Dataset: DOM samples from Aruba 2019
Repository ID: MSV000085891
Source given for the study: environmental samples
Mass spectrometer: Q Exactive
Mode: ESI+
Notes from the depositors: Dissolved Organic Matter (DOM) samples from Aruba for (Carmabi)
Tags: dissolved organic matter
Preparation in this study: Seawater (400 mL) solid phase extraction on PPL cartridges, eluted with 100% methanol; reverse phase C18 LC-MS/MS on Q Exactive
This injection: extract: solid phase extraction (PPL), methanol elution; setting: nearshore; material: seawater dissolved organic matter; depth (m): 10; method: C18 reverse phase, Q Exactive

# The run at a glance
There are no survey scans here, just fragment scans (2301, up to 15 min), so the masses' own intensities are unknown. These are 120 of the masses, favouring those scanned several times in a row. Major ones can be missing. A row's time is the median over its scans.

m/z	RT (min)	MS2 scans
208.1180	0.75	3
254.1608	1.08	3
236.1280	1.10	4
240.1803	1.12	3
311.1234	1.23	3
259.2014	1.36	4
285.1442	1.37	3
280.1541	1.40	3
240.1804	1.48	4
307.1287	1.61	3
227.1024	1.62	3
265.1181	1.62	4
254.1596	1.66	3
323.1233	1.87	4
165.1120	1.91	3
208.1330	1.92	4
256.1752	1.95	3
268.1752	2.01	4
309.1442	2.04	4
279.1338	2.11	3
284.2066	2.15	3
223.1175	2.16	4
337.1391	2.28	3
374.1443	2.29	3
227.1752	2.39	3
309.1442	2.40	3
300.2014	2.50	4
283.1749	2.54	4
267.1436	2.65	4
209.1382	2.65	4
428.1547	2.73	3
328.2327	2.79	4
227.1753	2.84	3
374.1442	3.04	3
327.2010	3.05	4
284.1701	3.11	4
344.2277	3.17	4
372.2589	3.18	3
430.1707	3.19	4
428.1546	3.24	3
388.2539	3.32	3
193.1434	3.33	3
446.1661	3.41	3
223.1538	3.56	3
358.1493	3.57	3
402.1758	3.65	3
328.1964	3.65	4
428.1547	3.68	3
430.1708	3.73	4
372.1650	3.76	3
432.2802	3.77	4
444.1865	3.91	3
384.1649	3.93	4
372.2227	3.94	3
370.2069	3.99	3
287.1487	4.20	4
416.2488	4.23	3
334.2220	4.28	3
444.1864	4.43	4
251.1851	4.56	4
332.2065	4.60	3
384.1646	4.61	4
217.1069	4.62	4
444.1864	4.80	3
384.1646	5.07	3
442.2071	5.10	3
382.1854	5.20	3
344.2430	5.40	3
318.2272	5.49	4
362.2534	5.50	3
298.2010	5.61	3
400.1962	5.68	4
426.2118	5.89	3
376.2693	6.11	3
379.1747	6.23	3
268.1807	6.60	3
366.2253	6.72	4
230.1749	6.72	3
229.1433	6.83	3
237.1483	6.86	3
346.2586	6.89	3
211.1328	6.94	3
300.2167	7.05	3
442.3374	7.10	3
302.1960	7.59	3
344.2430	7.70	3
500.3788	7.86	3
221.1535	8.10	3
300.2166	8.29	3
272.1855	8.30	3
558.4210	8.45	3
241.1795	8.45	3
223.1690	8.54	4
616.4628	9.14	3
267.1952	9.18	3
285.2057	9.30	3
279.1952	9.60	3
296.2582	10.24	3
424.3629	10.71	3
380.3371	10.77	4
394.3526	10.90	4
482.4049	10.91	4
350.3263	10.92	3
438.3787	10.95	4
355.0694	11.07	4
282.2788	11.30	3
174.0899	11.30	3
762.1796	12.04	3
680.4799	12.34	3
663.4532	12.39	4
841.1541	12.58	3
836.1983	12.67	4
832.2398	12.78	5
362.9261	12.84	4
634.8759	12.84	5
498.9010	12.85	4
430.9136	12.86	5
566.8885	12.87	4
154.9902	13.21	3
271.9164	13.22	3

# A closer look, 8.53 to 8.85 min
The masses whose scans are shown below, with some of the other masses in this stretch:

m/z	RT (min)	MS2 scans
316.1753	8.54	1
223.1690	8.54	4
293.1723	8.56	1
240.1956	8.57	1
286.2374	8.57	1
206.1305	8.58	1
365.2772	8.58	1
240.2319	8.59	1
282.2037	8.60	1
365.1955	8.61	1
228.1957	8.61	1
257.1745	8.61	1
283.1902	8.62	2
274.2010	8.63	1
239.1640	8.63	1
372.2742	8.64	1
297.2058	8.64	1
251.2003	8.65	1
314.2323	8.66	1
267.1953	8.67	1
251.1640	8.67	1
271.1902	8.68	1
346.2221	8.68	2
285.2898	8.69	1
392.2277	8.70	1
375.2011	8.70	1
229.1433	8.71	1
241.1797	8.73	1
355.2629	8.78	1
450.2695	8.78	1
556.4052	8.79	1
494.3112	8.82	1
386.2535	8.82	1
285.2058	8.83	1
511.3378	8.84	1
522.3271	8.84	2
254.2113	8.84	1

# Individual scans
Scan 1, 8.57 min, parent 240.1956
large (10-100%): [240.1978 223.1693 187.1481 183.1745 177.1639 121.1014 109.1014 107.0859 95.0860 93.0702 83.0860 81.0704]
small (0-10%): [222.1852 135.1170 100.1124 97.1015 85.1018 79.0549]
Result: The ion is C14H26NO2+.
Peaks: 79.0549 C6H7+; 81.0704 C6H9+; 83.0860 C6H11+; 85.1018 C6H13+; 93.0702 C7H9+; 95.0860 C7H11+; 97.1015 C7H13+; 107.0859 C8H11+; 109.1014 C8H13+; 121.1014 C9H13+; 135.1170 C10H15+; 177.1639 C13H21+ loss of CH5NO2; 183.1745 C12H23O+ loss of C2H3NO; 187.1481 C14H19+ loss of 2 H2O + NH3; 222.1852 C14H24NO+ loss of H2O; 223.1693 C14H23O2+ loss of NH3; 240.1978 C14H26NO2+ (precursor)

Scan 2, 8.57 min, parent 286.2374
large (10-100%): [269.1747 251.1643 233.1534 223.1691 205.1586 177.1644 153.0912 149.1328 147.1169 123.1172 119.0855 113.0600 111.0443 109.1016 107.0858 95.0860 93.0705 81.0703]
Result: Ion formula probably C16H32NO3+.
Peaks: 81.0703 C6H9+; 93.0705 C7H9+; 95.0860 C7H11+; 107.0858 C8H11+; 109.1016 C8H13+; 111.0443 C6H7O2+; 113.0600 C6H9O2+; 119.0855 C9H11+; 123.1172 C9H15+; 147.1169 C11H15+; 149.1328 C11H17+; 153.0912 C9H13O2+; 177.1644 C13H21+; 205.1586 C14H21O+; 223.1691 C14H23O2+

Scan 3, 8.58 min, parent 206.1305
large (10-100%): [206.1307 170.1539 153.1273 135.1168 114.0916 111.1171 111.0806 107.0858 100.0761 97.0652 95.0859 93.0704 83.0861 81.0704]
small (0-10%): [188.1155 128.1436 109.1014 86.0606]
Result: Ion formula probably C10H21ClNO+.
Peaks: 81.0704 C6H9+; 83.0861 C6H11+; 86.0606 C4H8NO+; 93.0704 C7H9+; 95.0859 C7H11+; 97.0652 C6H9O+; 100.0761 C5H10NO+; 107.0858 C8H11+; 109.1014 C8H13+; 111.0806 C7H11O+; 111.1171 C8H15+ loss of C2H6ClNO; 114.0916 C6H12NO+ loss of C4H9Cl; 128.1436 C8H18N+ loss of C2H3ClO; 170.1539 C10H20NO+ loss of HCl; 206.1307 C10H21ClNO+ (precursor)

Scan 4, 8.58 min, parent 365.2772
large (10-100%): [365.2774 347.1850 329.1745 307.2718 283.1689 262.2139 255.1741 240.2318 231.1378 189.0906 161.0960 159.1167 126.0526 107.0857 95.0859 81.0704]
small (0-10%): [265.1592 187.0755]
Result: Ion formula probably C19H38N2NaO3+. A better scan would help confirm this.

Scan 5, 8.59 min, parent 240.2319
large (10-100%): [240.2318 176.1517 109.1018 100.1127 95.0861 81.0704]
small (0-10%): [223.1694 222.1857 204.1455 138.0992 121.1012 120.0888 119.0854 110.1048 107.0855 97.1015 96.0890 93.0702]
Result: Ion formula probably C15H30NO+.
Peaks: 81.0704 C6H9+; 93.0702 C7H9+; 95.0861 C7H11+; 97.1015 C7H13+; 100.1127 C6H14N+; 107.0855 C8H11+; 109.1018 C8H13+; 119.0854 C9H11+; 121.1012 C9H13+; 240.2318 C15H30NO+ (precursor)

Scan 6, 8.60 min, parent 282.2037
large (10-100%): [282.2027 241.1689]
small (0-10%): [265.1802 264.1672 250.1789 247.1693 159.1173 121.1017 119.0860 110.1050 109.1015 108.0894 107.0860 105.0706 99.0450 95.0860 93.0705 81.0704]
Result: Neutral losses: CH4O to 250.1789. By mass alone: 81.0704 C6H9+.

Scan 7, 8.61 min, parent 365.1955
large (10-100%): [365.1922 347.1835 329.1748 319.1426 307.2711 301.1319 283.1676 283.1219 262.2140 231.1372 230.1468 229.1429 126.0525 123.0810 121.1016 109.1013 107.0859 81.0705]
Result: Likely formula C20H28O6 ([M+H]+, ion C20H29O6+).

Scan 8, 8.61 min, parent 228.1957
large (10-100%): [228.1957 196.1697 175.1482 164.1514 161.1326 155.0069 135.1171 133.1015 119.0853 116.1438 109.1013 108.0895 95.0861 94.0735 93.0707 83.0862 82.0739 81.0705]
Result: The ion is C13H26NO2+.
Peaks: 81.0705 C6H9+; 83.0862 C6H11+; 93.0707 C7H9+; 95.0861 C7H11+; 109.1013 C8H13+; 119.0853 C9H11+; 133.1015 C10H13+; 135.1171 C10H15+; 161.1326 C12H17+; 175.1482 C13H19+ loss of 2 H2O + NH3; 196.1697 C12H22NO+ loss of CH4O; 228.1957 C13H26NO2+ (precursor)

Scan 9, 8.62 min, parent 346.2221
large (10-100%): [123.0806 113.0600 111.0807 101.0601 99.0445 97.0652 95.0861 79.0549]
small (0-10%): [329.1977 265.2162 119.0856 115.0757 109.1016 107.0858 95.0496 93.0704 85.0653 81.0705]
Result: The ion is C17H32NO6+.
Peaks: 79.0549 C6H7+; 81.0705 C6H9+; 85.0653 C5H9O+; 93.0704 C7H9+; 95.0496 C6H7O+; 95.0861 C7H11+; 97.0652 C6H9O+; 99.0445 C5H7O2+; 101.0601 C5H9O2+; 107.0858 C8H11+; 109.1016 C8H13+; 111.0807 C7H11O+; 113.0600 C6H9O2+; 115.0757 C6H11O2+; 119.0856 C9H11+; 123.0806 C8H11O+

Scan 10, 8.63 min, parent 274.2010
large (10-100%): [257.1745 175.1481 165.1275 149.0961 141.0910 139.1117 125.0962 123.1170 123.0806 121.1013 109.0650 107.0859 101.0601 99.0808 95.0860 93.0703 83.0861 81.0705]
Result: The ion is C14H28NO4+.
Peaks: 81.0705 C6H9+; 83.0861 C6H11+; 93.0703 C7H9+; 95.0860 C7H11+; 99.0808 C6H11O+; 101.0601 C5H9O2+; 107.0859 C8H11+; 109.0650 C7H9O+; 121.1013 C9H13+; 123.0806 C8H11O+; 123.1170 C9H15+; 125.0962 C8H13O+; 139.1117 C9H15O+; 141.0910 C8H13O2+; 149.0961 C10H13O+; 165.1275 C11H17O+; 175.1481 C13H19+; 257.1745 C14H25O4+ loss of NH3

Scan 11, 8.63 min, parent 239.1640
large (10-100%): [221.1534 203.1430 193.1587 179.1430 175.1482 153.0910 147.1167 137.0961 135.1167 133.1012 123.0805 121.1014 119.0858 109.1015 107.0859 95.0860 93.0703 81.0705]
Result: The ion is C14H23O3+.
Peaks: 81.0705 C6H9+; 93.0703 C7H9+; 95.0860 C7H11+; 107.0859 C8H11+; 109.1015 C8H13+; 119.0858 C9H11+; 121.1014 C9H13+; 123.0805 C8H11O+; 133.1012 C10H13+; 135.1167 C10H15+; 137.0961 C9H13O+; 147.1167 C11H15+ loss of C3H8O3; 153.0910 C9H13O2+ loss of C5H10O; 175.1482 C13H19+ loss of CH2O2 + H2O; 179.1430 C12H19O+ loss of C2H4O2; 193.1587 C13H21O+ loss of CH2O2; 203.1430 C14H19O+ loss of 2 H2O; 221.1534 C14H21O2+ loss of H2O

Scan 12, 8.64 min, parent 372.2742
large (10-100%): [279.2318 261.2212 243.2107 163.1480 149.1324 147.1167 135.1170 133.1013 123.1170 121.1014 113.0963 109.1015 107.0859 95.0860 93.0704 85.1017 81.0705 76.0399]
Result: Likely formula C20H37NO5 ([M+H]+, ion C20H38NO5+). Likely class: Carboxylic acids and derivatives.
Peaks: 76.0399 C2H6NO2+; 81.0705 C6H9+; 85.1017 C6H13+; 93.0704 C7H9+; 95.0860 C7H11+; 107.0859 C8H11+; 109.1015 C8H13+; 113.0963 C7H13O+; 121.1014 C9H13+; 123.1170 C9H15+; 133.1013 C10H13+; 135.1170 C10H15+; 147.1167 C11H15+; 149.1324 C11H17+; 163.1480 C12H19+; 243.2107 C18H27+; 261.2212 C18H29O+; 279.2318 C18H31O2+ loss of C2H7NO3

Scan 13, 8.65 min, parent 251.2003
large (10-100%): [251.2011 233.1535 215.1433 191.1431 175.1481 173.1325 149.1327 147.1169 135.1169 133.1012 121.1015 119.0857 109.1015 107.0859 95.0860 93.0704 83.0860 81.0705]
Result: The ion is C16H27O2+.
Peaks: 81.0705 C6H9+; 83.0860 C6H11+; 93.0704 C7H9+; 95.0860 C7H11+; 107.0859 C8H11+; 109.1015 C8H13+; 119.0857 C9H11+; 121.1015 C9H13+; 133.1012 C10H13+; 135.1169 C10H15+; 147.1169 C11H15+; 149.1327 C11H17+; 173.1325 C13H17+; 175.1481 C13H19+ loss of C3H8O2; 191.1431 C13H19O+ loss of C3H8O; 251.2011 C16H27O2+ (precursor)

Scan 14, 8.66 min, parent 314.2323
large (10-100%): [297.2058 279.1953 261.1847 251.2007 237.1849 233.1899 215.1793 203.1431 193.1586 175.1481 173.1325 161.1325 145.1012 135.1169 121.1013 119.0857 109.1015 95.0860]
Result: Likely formula C17H28O4 ([M+NH4]+, ion C17H32NO4+).
Peaks: 95.0860 C7H11+; 109.1015 C8H13+; 119.0857 C9H11+; 121.1013 C9H13+; 135.1169 C10H15+; 145.1012 C11H13+; 161.1325 C12H17+; 193.1586 C13H21O+; 203.1431 C14H19O+; 215.1793 C16H23+; 233.1899 C16H25O+; 237.1849 C15H25O2+ loss of C2H7NO2; 251.2007 C16H27O2+ loss of CH5NO2; 261.1847 C17H25O2+ loss of 2 H2O + NH3; 279.1953 C17H27O3+ loss of H2O + NH3; 297.2058 C17H29O4+ loss of NH3

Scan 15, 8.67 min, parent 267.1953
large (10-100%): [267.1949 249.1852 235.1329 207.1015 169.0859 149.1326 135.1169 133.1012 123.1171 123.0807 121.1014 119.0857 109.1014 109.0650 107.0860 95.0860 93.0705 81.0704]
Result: Likely formula C16H26O3 ([M+H]+, ion C16H27O3+).
Peaks: 81.0704 C6H9+; 93.0705 C7H9+; 95.0860 C7H11+; 107.0860 C8H11+; 109.0650 C7H9O+; 109.1014 C8H13+; 119.0857 C9H11+; 121.1014 C9H13+; 123.0807 C8H11O+; 123.1171 C9H15+; 133.1012 C10H13+; 135.1169 C10H15+; 149.1326 C11H17+; 169.0859 C9H13O3+ loss of C7H14; 249.1852 C16H25O2+ loss of H2O; 267.1949 C16H27O3+ (precursor)

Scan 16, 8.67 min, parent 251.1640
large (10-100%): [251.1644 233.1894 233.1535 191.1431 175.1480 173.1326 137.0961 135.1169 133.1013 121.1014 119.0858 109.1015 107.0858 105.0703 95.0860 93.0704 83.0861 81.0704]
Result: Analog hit: 5-hydroxyculmorin | CC1(C)C(O)CCC2(C)C3C(O)CC2(C)C(O)C31 | [M+H-H2O]+ | delta +13.9793 | +O -H2. 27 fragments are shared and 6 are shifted. Ion formula C15H23O3+. Probably CH2 oxidized to a carbonyl; the site is not known. Treat the relationship as a lead only.
Peaks: 81.0704 C6H9+; 83.0861 C6H11+; 93.0704 C7H9+; 95.0860 C7H11+; 105.0703 C8H9+; 107.0858 C8H11+; 109.1015 C8H13+; 119.0858 C9H11+; 121.1014 C9H13+; 133.1013 C10H13+; 135.1169 C10H15+; 137.0961 C9H13O+; 173.1326 C13H17+ loss of C2H6O3; 175.1480 C13H19+ loss of C2H4O3; 191.1431 C13H19O+ loss of C2H4O2; 233.1535 C15H21O2+ loss of H2O; 251.1644 C15H23O3+ (precursor)

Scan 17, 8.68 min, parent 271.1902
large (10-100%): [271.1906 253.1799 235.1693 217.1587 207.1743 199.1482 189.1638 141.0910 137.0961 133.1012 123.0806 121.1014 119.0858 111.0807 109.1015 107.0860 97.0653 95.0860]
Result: Likely formula C15H26O4 ([M+H]+, ion C15H27O4+). Likely class: Fatty Acyls.
Peaks: 95.0860 C7H11+; 97.0653 C6H9O+; 107.0860 C8H11+; 109.1015 C8H13+; 111.0807 C7H11O+; 119.0858 C9H11+; 121.1014 C9H13+; 123.0806 C8H11O+; 133.1012 C10H13+; 137.0961 C9H13O+; 141.0910 C8H13O2+; 189.1638 C14H21+; 199.1482 C15H19+; 207.1743 C14H23O+ loss of CH2O2 + H2O; 217.1587 C15H21O+ loss of 3 H2O; 235.1693 C15H23O2+ loss of 2 H2O; 253.1799 C15H25O3+ loss of H2O; 271.1906 C15H27O4+ (precursor)

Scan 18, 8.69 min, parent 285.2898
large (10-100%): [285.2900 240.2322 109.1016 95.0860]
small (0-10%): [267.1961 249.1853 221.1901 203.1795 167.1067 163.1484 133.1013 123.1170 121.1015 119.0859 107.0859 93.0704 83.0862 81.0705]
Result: Likely N-[3-(Dimethylamino)propyl]dodecanamide, CCCCCCCCCCCC(=O)NCCCN(C)C or a close isomer (C17H36N2O, [M+H]+).
Peaks: 81.0705 C6H9+; 83.0862 C6H11+; 95.0860 C7H11+; 107.0859 C8H11+; 109.1016 C8H13+; 121.1015 C9H13+; 123.1170 C9H15+; 240.2322 C15H30NO+ loss of C2H7N; 285.2900 C17H37N2O+ (precursor)

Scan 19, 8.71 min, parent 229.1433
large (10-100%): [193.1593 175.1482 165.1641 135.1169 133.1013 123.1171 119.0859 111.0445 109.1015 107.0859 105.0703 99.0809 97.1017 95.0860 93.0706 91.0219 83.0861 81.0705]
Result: Likely formula C12H20O4 ([M+H]+, ion C12H21O4+).
Peaks: 81.0705 C6H9+; 83.0861 C6H11+; 93.0706 C7H9+; 95.0860 C7H11+; 97.1017 C7H13+; 99.0809 C6H11O+; 105.0703 C8H9+; 107.0859 C8H11+; 109.1015 C8H13+; 111.0445 C6H7O2+; 119.0859 C9H11+; 123.1171 C9H15+; 133.1013 C10H13+; 135.1169 C10H15+ loss of C2H6O4

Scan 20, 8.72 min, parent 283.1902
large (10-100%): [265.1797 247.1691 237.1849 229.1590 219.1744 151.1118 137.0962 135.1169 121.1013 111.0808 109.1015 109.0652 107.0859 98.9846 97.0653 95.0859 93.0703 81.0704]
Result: The ion is C16H27O4+.
Peaks: 81.0704 C6H9+; 93.0703 C7H9+; 95.0859 C7H11+; 97.0653 C6H9O+; 107.0859 C8H11+; 109.0652 C7H9O+; 109.1015 C8H13+; 111.0808 C7H11O+; 121.1013 C9H13+; 135.1169 C10H15+; 137.0962 C9H13O+; 151.1118 C10H15O+; 219.1744 C15H23O+ loss of CH2O2 + H2O; 229.1590 C16H21O+ loss of 3 H2O; 237.1849 C15H25O2+ loss of CH2O2; 247.1691 C16H23O2+ loss of 2 H2O; 265.1797 C16H25O3+ loss of H2O

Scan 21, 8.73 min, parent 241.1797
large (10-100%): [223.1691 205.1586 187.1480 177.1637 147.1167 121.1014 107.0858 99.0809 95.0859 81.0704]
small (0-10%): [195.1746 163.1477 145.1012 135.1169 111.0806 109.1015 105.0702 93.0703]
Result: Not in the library, but it fragments like FA 18:2;O offset by -56.0626 = -C4H8. 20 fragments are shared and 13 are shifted. That gives C14H24O3 ([M+H]+). Suggests C4H8 fewer (shorter chain). Treat the relationship as a lead only.
Peaks: 81.0704 C6H9+; 93.0703 C7H9+; 95.0859 C7H11+; 99.0809 C6H11O+; 105.0702 C8H9+; 107.0858 C8H11+; 109.1015 C8H13+; 111.0806 C7H11O+; 121.1014 C9H13+; 135.1169 C10H15+; 145.1012 C11H13+; 147.1167 C11H15+; 163.1477 C12H19+ loss of C2H6O3; 177.1637 C13H21+ loss of CH2O2 + H2O; 187.1480 C14H19+ loss of 3 H2O; 195.1746 C13H23O+ loss of CH2O2; 205.1586 C14H21O+ loss of 2 H2O; 223.1691 C14H23O2+ loss of H2O

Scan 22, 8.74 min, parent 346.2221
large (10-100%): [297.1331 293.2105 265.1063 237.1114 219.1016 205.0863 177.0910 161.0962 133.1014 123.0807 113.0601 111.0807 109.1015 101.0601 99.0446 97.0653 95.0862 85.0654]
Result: Likely formula C17H28O6 ([M+NH4]+, ion C17H32NO6+). A better scan would help confirm this.
Peaks: 85.0654 C5H9O+; 95.0862 C7H11+; 97.0653 C6H9O+; 99.0446 C5H7O2+; 101.0601 C5H9O2+; 109.1015 C8H13+; 111.0807 C7H11O+; 113.0601 C6H9O2+; 123.0807 C8H11O+; 133.1014 C10H13+; 161.0962 C11H13O+; 177.0910 C11H13O2+

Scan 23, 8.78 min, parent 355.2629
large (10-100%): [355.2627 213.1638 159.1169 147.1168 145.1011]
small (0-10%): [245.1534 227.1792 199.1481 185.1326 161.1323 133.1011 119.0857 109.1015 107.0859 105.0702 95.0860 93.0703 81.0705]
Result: The ion is C24H35O2+. Likely class: Steroids and steroid derivatives.
Peaks: 81.0705 C6H9+; 93.0703 C7H9+; 95.0860 C7H11+; 105.0702 C8H9+; 107.0859 C8H11+; 109.1015 C8H13+; 119.0857 C9H11+; 133.1011 C10H13+; 145.1011 C11H13+; 147.1168 C11H15+; 159.1169 C12H15+; 161.1323 C12H17+; 185.1326 C14H17+; 199.1481 C15H19+; 213.1638 C16H21+; 227.1792 C17H23+; 245.1534 C16H21O2+; 355.2627 C24H35O2+ (precursor)

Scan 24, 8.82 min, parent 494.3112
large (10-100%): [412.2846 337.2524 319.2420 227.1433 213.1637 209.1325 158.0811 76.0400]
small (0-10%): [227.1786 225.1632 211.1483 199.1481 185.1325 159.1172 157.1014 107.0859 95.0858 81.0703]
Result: Likely formula C27H43NO7 ([M+H]+, ion C27H44NO7+). Likely class: Steroids and steroid derivatives.
Ranked candidates for C27H43NO7 [M+H]+: CC(CCC(=O)NCC(=O)O)C1CCC2C3C(O)CC4CC(OC=O)CCC4(C)C3CC(O)C12C (in silico): 0.07; CC(CCC(=O)NCC(=O)O)C1CCC2C3C(OC=O)CC4CC(O)CCC4(C)C3CC(O)C12C (in silico): 0.03; none of these: 0.90
Peaks: 76.0400 C2H6NO2+; 81.0703 C6H9+; 95.0858 C7H11+; 107.0859 C8H11+; 157.1014 C12H13+; 158.0811 C7H12NO3+; 159.1172 C12H15+; 185.1325 C14H17+; 199.1481 C15H19+; 209.1325 C16H17+; 211.1483 C16H19+; 213.1637 C16H21+; 225.1632 C17H21+; 227.1433 C16H19O+; 319.2420 C24H31+; 337.2524 C24H33O+; 412.2846 C26H38NO3+

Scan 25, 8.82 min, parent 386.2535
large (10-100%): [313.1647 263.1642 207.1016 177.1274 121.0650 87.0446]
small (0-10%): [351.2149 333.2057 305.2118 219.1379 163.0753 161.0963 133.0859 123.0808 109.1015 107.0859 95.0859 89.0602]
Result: Likely Cc1cc(CCC(=O)OCCOCCOCCO)cc(C(C)(C)C)c1O (C20H32O6, [M+NH4]+). Likely class: Benzene and substituted derivatives.
Ranked candidates for C20H32O6 [M+NH4]+: Cc1cc(CCC(=O)OCCOCCOCCO)cc(C(C)(C)C)c1O: 0.79; none of these: 0.21
Peaks: 87.0446 C4H7O2+; 89.0602 C4H9O2+ from *CCOCCO; 121.0650 C8H9O+; 133.0859 C6H13O3+ from *CCOCCOCCO; 163.0753 C10H11O2+; 177.1274 C12H17O+ from *Cc1cc(C)c(O)c(C(C)(C)C)c1; 207.1016 C12H15O3+; 313.1647 C16H25O6+ from *c1cc(CCC(=O)OCCOCCOCCO)cc(C)c1O

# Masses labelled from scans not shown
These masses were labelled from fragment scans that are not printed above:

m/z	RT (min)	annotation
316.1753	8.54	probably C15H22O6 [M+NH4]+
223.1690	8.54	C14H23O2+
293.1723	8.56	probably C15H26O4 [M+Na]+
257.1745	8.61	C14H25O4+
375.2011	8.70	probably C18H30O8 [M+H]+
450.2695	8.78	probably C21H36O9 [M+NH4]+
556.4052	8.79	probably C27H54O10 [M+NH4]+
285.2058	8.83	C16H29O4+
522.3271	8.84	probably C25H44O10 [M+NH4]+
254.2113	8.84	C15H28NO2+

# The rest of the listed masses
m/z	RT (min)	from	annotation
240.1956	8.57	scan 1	C14H26NO2+
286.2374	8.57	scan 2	tentatively C16H32NO3+
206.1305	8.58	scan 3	tentatively C10H21ClNO+
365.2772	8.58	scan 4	tentatively C19H38N2NaO3+
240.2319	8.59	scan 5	tentatively C15H30NO+
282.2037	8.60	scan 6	not assigned
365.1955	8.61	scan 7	probably C20H28O6 [M+H]+
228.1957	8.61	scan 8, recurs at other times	C13H26NO2+ (perhaps background, or a peak's tail)
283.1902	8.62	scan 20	C16H27O4+
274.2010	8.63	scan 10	C14H28NO4+
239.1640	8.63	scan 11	C14H23O3+
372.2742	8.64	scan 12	probably C20H37NO5 [M+H]+
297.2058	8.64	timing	probably [M+H]+ of the molecule that gives 314.2323 (C17H28O4)
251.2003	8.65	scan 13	C16H27O2+
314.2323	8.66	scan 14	probably C17H28O4 [M+NH4]+
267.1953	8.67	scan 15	probably C16H26O3 [M+H]+
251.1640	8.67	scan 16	C15H23O3+
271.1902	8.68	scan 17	probably C15H26O4 [M+H]+
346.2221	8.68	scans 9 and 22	probably C17H28O6 [M+NH4]+
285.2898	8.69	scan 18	likely N-[3-(Dimethylamino)propyl]dodecanamide or an isomer, C17H36N2O [M+H]+, usually a lab contaminant
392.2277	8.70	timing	probably [M+NH4]+ of the molecule that gives 375.2011 (C18H30O8)
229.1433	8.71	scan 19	probably C12H20O4 [M+H]+
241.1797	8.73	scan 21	probably C14H24O3 [M+H]+
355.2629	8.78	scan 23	C24H35O2+
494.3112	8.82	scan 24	probably C27H43NO7 [M+H]+
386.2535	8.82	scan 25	likely Cc1cc(CCC(=O)OCCOCCOCCO)cc(C(C)(C)C)c1O, C20H32O6 [M+NH4]+, usually a lab contaminant
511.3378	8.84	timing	probably [M+NH4]+ of the molecule that gives 494.3112 (C27H43NO7)

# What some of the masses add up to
- At 8.66 min, 2 masses probably come from one molecule, C17H28O4: 314.2323 [M+NH4]+ and 297.2058 [M+H]+.
- At 8.70 min, 2 masses probably come from one molecule, C18H30O8: 375.2011 [M+H]+ and 392.2277 [M+NH4]+.
- At 8.82 min, 2 masses probably come from one molecule, C27H43NO7: 494.3112 [M+H]+ and 511.3378 [M+NH4]+.